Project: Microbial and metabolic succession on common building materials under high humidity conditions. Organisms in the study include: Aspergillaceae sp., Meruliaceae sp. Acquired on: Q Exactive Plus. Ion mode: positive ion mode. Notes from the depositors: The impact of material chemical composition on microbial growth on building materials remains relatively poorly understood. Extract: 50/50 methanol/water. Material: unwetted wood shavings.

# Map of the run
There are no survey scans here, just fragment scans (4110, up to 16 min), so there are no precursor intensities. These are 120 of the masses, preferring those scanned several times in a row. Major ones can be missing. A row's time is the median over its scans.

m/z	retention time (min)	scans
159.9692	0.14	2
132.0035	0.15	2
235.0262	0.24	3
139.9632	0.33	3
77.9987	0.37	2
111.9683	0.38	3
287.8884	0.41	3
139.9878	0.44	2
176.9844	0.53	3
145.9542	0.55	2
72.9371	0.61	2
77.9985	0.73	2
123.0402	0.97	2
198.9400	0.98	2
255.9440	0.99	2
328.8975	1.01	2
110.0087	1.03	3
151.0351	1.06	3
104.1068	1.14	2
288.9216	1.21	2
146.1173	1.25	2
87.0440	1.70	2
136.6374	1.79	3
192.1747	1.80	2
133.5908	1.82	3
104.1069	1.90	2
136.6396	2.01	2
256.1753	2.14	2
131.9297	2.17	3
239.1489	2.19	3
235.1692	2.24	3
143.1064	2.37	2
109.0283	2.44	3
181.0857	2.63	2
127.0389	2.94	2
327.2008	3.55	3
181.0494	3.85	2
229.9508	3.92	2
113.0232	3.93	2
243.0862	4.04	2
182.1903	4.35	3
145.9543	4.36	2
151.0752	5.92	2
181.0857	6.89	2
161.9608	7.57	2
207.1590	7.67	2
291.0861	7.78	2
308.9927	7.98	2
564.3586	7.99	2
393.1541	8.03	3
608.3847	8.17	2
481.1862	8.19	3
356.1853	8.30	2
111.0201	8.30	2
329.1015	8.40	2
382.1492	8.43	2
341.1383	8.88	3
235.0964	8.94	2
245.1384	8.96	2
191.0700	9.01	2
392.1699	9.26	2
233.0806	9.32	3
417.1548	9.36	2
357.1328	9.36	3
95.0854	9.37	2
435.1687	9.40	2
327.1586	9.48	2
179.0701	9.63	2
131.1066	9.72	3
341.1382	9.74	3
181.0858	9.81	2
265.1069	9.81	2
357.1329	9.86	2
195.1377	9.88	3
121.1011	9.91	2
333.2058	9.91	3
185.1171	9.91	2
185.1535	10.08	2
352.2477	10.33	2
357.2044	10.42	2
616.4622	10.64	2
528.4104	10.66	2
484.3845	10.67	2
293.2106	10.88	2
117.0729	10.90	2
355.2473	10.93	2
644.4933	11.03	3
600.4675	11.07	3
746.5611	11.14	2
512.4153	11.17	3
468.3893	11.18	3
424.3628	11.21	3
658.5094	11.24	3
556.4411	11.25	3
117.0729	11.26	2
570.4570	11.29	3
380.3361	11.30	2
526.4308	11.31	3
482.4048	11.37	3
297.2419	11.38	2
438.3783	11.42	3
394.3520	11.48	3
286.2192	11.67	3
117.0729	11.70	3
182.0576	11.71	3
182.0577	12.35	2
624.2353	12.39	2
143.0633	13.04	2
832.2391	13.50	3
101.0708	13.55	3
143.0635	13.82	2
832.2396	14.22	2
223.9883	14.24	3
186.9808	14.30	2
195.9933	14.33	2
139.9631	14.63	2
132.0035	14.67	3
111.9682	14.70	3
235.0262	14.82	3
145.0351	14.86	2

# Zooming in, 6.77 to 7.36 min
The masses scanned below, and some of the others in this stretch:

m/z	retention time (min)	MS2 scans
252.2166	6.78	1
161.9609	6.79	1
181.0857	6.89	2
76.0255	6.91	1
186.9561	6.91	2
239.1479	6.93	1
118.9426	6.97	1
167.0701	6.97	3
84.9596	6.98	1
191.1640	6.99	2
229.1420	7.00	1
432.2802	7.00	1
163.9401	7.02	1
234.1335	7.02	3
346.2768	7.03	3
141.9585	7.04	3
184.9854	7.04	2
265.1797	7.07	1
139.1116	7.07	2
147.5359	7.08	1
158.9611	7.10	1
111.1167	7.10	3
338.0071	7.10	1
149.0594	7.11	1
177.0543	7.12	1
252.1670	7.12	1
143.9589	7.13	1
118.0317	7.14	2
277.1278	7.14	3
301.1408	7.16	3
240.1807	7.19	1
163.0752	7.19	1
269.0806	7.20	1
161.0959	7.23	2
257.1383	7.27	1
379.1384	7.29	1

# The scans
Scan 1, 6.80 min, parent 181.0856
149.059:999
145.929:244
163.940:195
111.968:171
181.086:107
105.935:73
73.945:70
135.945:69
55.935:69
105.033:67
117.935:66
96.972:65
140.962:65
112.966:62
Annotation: The ion is C10H13O3+. (p = 0.99).
Peak assignments: 181.086: C10H13O3+ precursor; 149.059: C9H9O2+ (loss of CH4O); 105.033: C7H5O+ (loss of C3H8O2)

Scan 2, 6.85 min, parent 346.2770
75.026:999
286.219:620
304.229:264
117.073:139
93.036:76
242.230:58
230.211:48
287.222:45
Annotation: Losses from the precursor: C3H6 to 304.229. Tentative formulas, best first: C19H40NO2S+ 0.75. Top candidate: [M+H]+ of C19H39NO2S. Under C19H40NO2S+: fragments: 304.229 C16H34NO2S+, 286.219 C16H32NOS+, 230.211 C13H28NO2+, 117.073 C6H13S+, 93.036 C3H9OS+, 75.026 C3H7S+. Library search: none.

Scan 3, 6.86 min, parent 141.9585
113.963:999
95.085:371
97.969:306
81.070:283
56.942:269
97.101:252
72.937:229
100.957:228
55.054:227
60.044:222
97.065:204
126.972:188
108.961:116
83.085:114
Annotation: Likely iron adduct ion: FeC3H4NO2+. (p = 0.97)

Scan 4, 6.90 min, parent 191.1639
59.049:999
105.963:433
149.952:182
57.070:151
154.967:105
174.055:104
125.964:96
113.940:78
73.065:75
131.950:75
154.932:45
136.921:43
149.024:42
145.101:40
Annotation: C10H23O3+; most likely C10H22O3 as [M+H]+. No structure assigned. (p = 0.82). Likely class: Organooxygen compounds.
Peak assignments: 73.065: C4H9O+; 59.049: C3H7O+; 57.070: C4H9+
Possible structures for C10H22O3 [M+H]+ (probability): 1-(1-butoxypropan-2-yloxy)propan-2-ol, CCCCOCC(C)OCC(C)O 18%; 2-(2-butoxypropoxy)propan-1-ol, CCCCOC(C)COC(C)CO 5%; not listed 77%

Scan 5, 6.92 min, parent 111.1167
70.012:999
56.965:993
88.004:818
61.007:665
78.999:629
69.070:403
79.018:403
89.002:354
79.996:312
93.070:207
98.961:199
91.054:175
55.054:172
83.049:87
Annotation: The ion is C8H15+. This scan alone may not settle the call. Some main peaks are unassigned, so the spectrum may be mixed.

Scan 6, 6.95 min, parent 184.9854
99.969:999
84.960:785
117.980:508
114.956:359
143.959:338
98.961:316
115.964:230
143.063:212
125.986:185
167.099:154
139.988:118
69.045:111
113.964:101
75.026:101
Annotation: Reads as inorganic or metal-containing ion. (p = 0.80)

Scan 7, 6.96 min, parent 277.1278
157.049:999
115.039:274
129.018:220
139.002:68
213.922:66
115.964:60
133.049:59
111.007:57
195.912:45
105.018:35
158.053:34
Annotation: [M+H]+ of C12H20O7, probably Triethyl citrate, CCOC(=O)CC(O)(CC(=O)OCC)C(=O)OCC. (p = 0.76). Likely class: Carboxylic acids and derivatives.
Peak assignments: 157.049: C7H9O4+; 133.049: C5H9O4+; 129.018: C5H5O4+; 115.039: C5H7O3+; 111.007: C5H3O3+
Possible structures for C12H20O7 [M+H]+ (probability): Triethyl citrate, CCOC(=O)CC(O)(CC(=O)OCC)C(=O)OCC 76%; not listed 24%

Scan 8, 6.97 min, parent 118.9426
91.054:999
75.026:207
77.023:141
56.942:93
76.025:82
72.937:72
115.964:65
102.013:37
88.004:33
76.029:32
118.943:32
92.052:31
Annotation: No confident formula. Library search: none.

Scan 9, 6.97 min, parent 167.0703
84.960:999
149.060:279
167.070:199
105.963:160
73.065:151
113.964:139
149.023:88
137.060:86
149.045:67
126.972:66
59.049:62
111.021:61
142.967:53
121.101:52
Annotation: C9H11O3+; most likely C9H10O3 as [M+H]+. No structure assigned. Some main peaks are unassigned, so the spectrum may be mixed.

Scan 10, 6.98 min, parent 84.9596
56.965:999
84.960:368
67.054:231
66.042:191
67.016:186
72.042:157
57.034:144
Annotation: Losses from the precursor: CO to 56.965. No confident formula. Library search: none.

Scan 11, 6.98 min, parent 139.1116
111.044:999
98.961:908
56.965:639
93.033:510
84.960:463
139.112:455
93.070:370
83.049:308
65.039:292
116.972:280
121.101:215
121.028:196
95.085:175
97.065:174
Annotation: The ion is C9H15O+. Some main peaks are unassigned, so the spectrum may be mixed.

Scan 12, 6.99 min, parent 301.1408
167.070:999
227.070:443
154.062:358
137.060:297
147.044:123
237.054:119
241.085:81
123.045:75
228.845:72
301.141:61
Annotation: Tentative composition C16H22NaO4+. (p = 0.68).
Peak assignments: 301.141: C16H22NaO4+ precursor; 167.070: C9H11O3+; 154.062: C8H10O3+•; 147.044: C9H7O2+; 137.060: C8H9O2+; 123.045: C7H7O2+

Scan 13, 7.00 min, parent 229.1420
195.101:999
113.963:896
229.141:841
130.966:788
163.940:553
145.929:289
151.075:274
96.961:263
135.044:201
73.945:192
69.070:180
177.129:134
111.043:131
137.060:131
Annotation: Reads as inorganic or metal-containing ion. This scan alone may not settle the call. (p = 0.78)

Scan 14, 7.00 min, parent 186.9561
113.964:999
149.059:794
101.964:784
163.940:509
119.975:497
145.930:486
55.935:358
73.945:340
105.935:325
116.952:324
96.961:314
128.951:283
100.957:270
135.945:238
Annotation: Reads as inorganic or metal-containing ion. (p = 0.80)

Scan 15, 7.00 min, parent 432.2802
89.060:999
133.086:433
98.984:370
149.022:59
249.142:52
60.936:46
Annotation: [M+NH4]+ of C18H38O10, probably Nonaethylene glycol, OCCOCCOCCOCCOCCOCCOCCOCCOCCO. (p = 0.88). Likely class: Organooxygen compounds.
Peak assignments: 149.022: C8H5O3+; 133.086: C6H13O3+ (piece *CCOCCOCCO); 89.060: C4H9O2+ (piece *CCOCCO)
Possible structures for C18H38O10 [M+NH4]+ (probability): Nonaethylene glycol, OCCOCCOCCOCCOCCOCCOCCOCCOCCO 88%; not listed 12%

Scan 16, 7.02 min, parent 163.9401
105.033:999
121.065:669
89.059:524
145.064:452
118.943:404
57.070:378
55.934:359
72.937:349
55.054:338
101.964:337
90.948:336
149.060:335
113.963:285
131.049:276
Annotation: Reads as inorganic or metal-containing ion. (p = 0.80)

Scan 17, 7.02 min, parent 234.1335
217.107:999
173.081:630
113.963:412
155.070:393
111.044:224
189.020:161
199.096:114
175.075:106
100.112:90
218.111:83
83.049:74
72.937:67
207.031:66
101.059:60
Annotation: Tentatively Lactone G (AA-DEG), O=C1CCCCC(=O)OCCOCCO1 (C10H16O5, [M+NH4]+). (p = 0.52).
Peak assignments: 217.107: C10H17O5+ (loss of NH3); 199.096: C10H15O4+ (loss of H2O + NH3); 173.081: C8H13O4+ (loss of C2H7NO); 155.070: C8H11O3+; 111.044: C6H7O2+; 101.059: C5H9O2+; 83.049: C5H7O+
Possible structures for C10H16O5 [M+NH4]+ (probability): Lactone G (AA-DEG), O=C1CCCCC(=O)OCCOCCO1 52%; not listed 48%

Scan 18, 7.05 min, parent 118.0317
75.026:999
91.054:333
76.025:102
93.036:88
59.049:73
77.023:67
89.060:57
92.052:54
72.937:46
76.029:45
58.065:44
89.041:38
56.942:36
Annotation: Likely aluminium adduct ion: AlC2H7N2O2+. (p = 0.63)

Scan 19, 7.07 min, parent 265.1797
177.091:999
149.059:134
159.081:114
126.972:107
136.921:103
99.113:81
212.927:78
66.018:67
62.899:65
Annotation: Tentative composition C16H25O3+. (p = 0.73).
Peak assignments: 177.091: C11H13O2+ (loss of C5H12O); 149.059: C9H9O2+
Possible structures for C16H24O3 [M+H]+ (probability): CC(C)(C)CC(C)(C)c1cc(C=O)c(O)c(CO)c1 20%; not listed 80%

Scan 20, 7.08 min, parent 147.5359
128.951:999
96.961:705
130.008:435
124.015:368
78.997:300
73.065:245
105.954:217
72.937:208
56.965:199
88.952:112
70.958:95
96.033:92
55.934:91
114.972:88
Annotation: No confident formula. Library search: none.

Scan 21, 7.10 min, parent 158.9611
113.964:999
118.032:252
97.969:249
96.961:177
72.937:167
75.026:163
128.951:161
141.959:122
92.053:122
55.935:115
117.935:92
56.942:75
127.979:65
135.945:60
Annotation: Reads as inorganic or metal-containing ion. (p = 0.80)

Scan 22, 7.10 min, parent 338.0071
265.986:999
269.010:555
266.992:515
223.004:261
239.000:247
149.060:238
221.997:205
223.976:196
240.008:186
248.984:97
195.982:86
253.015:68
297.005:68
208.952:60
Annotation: Best formula C8H10ClF2NO9 as [M+H]+; not identified further.
Peak assignments: 269.010: C8H7F2O8+; 266.992: C5H9ClFO9+ (loss of C3H2FN); 253.015: C8H7F2O7+; 239.000: C7H5F2O7+; 223.004: C7H5F2O6+; 195.982: C2H5ClF2NO5+; 149.060: C6H10FO3+

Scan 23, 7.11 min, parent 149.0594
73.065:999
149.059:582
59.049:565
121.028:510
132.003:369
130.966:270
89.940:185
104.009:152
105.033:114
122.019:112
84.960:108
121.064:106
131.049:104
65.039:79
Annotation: The ion is C9H9O2+.

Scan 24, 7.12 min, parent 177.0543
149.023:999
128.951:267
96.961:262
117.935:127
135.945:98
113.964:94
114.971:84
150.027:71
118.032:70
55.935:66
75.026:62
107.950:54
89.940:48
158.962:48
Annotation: Tentatively Monoethyl phthalate, CCOC(=O)c1ccccc1C(=O)O (C10H10O4, [M+H-H2O]+). (p = 0.52).
Peak assignments: 149.023: C8H5O3+ (loss of C2H4)
Possible structures for C10H10O4 [M+H-H2O]+ (probability): Monoethyl phthalate, CCOC(=O)c1ccccc1C(=O)O 52%; not listed 48%

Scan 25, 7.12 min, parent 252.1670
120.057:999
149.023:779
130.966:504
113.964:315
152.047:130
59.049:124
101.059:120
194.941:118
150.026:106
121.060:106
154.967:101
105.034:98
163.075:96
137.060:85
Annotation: By mass alone: 59.049 C3H7O+. No confident formula. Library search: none.

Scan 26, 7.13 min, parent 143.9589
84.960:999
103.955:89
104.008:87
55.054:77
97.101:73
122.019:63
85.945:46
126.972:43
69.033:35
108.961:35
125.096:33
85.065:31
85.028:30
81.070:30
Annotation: No confident formula. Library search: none.

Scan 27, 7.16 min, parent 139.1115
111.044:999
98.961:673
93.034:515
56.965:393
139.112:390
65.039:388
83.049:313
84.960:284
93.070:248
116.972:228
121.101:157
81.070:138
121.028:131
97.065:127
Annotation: The ion is C9H15O+. Some main peaks are unassigned, so the spectrum may be mixed.

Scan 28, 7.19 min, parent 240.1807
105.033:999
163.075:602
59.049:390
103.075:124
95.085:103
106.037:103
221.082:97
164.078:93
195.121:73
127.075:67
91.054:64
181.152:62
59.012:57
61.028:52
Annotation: The ion is C10H26NO5+.

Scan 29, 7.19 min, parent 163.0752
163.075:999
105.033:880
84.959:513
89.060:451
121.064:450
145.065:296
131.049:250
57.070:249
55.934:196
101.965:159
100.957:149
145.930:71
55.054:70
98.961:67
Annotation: The ion is C10H11O2+. May be an in-source fragment. (p = 1.00).
Peak assignments: 163.075: C10H11O2+ precursor; 145.065: C10H9O+ (loss of H2O); 131.049: C9H7O+ (loss of CH4O); 121.064: C8H9O+ (loss of C2H2O); 105.033: C7H5O+ (loss of C3H6O); 55.054: C4H7+

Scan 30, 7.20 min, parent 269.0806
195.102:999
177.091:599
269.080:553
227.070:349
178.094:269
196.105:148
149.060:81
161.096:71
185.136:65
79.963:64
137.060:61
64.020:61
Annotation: Tentative composition C16H13O4+. This scan alone may not settle the call.

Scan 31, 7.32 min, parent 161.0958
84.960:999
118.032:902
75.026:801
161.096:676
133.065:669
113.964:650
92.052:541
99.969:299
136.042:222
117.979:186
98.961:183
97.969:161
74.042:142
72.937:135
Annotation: Tentative composition C11H13O+. Another ion of the same compound would help confirm this. Some main peaks are unassigned, so the spectrum may be mixed.

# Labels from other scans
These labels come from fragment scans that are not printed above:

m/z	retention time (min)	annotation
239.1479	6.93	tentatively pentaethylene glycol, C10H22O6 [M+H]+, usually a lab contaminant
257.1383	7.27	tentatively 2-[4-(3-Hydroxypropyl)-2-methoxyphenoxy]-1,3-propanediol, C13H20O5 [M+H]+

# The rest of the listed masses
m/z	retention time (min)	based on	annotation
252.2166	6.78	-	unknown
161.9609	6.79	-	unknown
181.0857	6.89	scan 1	C10H13O3+
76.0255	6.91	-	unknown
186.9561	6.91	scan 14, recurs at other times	probably an inorganic or metal-containing ion (perhaps background, or a peak's tail)
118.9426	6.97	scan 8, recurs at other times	unknown (perhaps background, or a peak's tail)
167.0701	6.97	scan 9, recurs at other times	probably C9H10O3 [M+H]+ (the spectrum may be mixed) (perhaps background, or a peak's tail)
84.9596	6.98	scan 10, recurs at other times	unknown (perhaps background, or a peak's tail)
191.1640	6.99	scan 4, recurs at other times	probably C10H22O3 [M+H]+ (perhaps background, or a peak's tail)
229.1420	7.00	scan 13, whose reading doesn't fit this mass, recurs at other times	unknown (perhaps background, or a peak's tail)
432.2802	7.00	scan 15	likely Nonaethylene glycol, C18H38O10 [M+NH4]+, usually a lab contaminant
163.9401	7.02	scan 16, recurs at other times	probably an inorganic or metal-containing ion (perhaps background, or a peak's tail)
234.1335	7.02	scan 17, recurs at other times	tentatively Lactone G (AA-DEG), C10H16O5 [M+NH4]+, usually a lab contaminant (perhaps background, or a peak's tail)
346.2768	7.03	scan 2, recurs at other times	unknown (perhaps background, or a peak's tail)
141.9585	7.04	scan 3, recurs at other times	probably an iron adduct ion (perhaps background, or a peak's tail)
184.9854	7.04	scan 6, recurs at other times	probably an inorganic or metal-containing ion (perhaps background, or a peak's tail)
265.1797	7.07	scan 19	tentatively C16H25O3+
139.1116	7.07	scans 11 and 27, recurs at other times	probably C9H15O+ (the spectrum may be mixed) (perhaps background, or a peak's tail)
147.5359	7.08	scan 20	unknown
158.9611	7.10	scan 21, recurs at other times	probably an inorganic or metal-containing ion (perhaps background, or a peak's tail)
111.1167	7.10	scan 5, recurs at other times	probably C8H15+ (the spectrum may be mixed) (perhaps background, or a peak's tail)
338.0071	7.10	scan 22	probably C8H10ClF2NO9 [M+H]+
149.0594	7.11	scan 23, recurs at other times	probably C9H9O2+ (perhaps background, or a peak's tail)
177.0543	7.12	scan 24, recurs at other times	tentatively Monoethyl phthalate, C10H10O4 [M+H-H2O]+, usually a lab contaminant (perhaps background, or a peak's tail)
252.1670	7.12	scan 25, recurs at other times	unknown (perhaps background, or a peak's tail)
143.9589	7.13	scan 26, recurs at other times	unknown (perhaps background, or a peak's tail)
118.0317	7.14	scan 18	probably an aluminium adduct ion
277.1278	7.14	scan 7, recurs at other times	likely Triethyl citrate, C12H20O7 [M+H]+, usually a lab contaminant (perhaps background, or a peak's tail)
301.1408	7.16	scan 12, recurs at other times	tentatively C16H22NaO4+ (perhaps background, or a peak's tail)
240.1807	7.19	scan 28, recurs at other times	probably C10H26NO5+ (perhaps background, or a peak's tail)
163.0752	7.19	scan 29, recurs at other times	C10H11O2+ (perhaps background, or a peak's tail)
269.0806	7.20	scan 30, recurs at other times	tentatively C16H13O4+ (perhaps background, or a peak's tail)
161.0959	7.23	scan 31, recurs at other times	tentatively C11H13O+ (the spectrum may be mixed) (perhaps background, or a peak's tail)
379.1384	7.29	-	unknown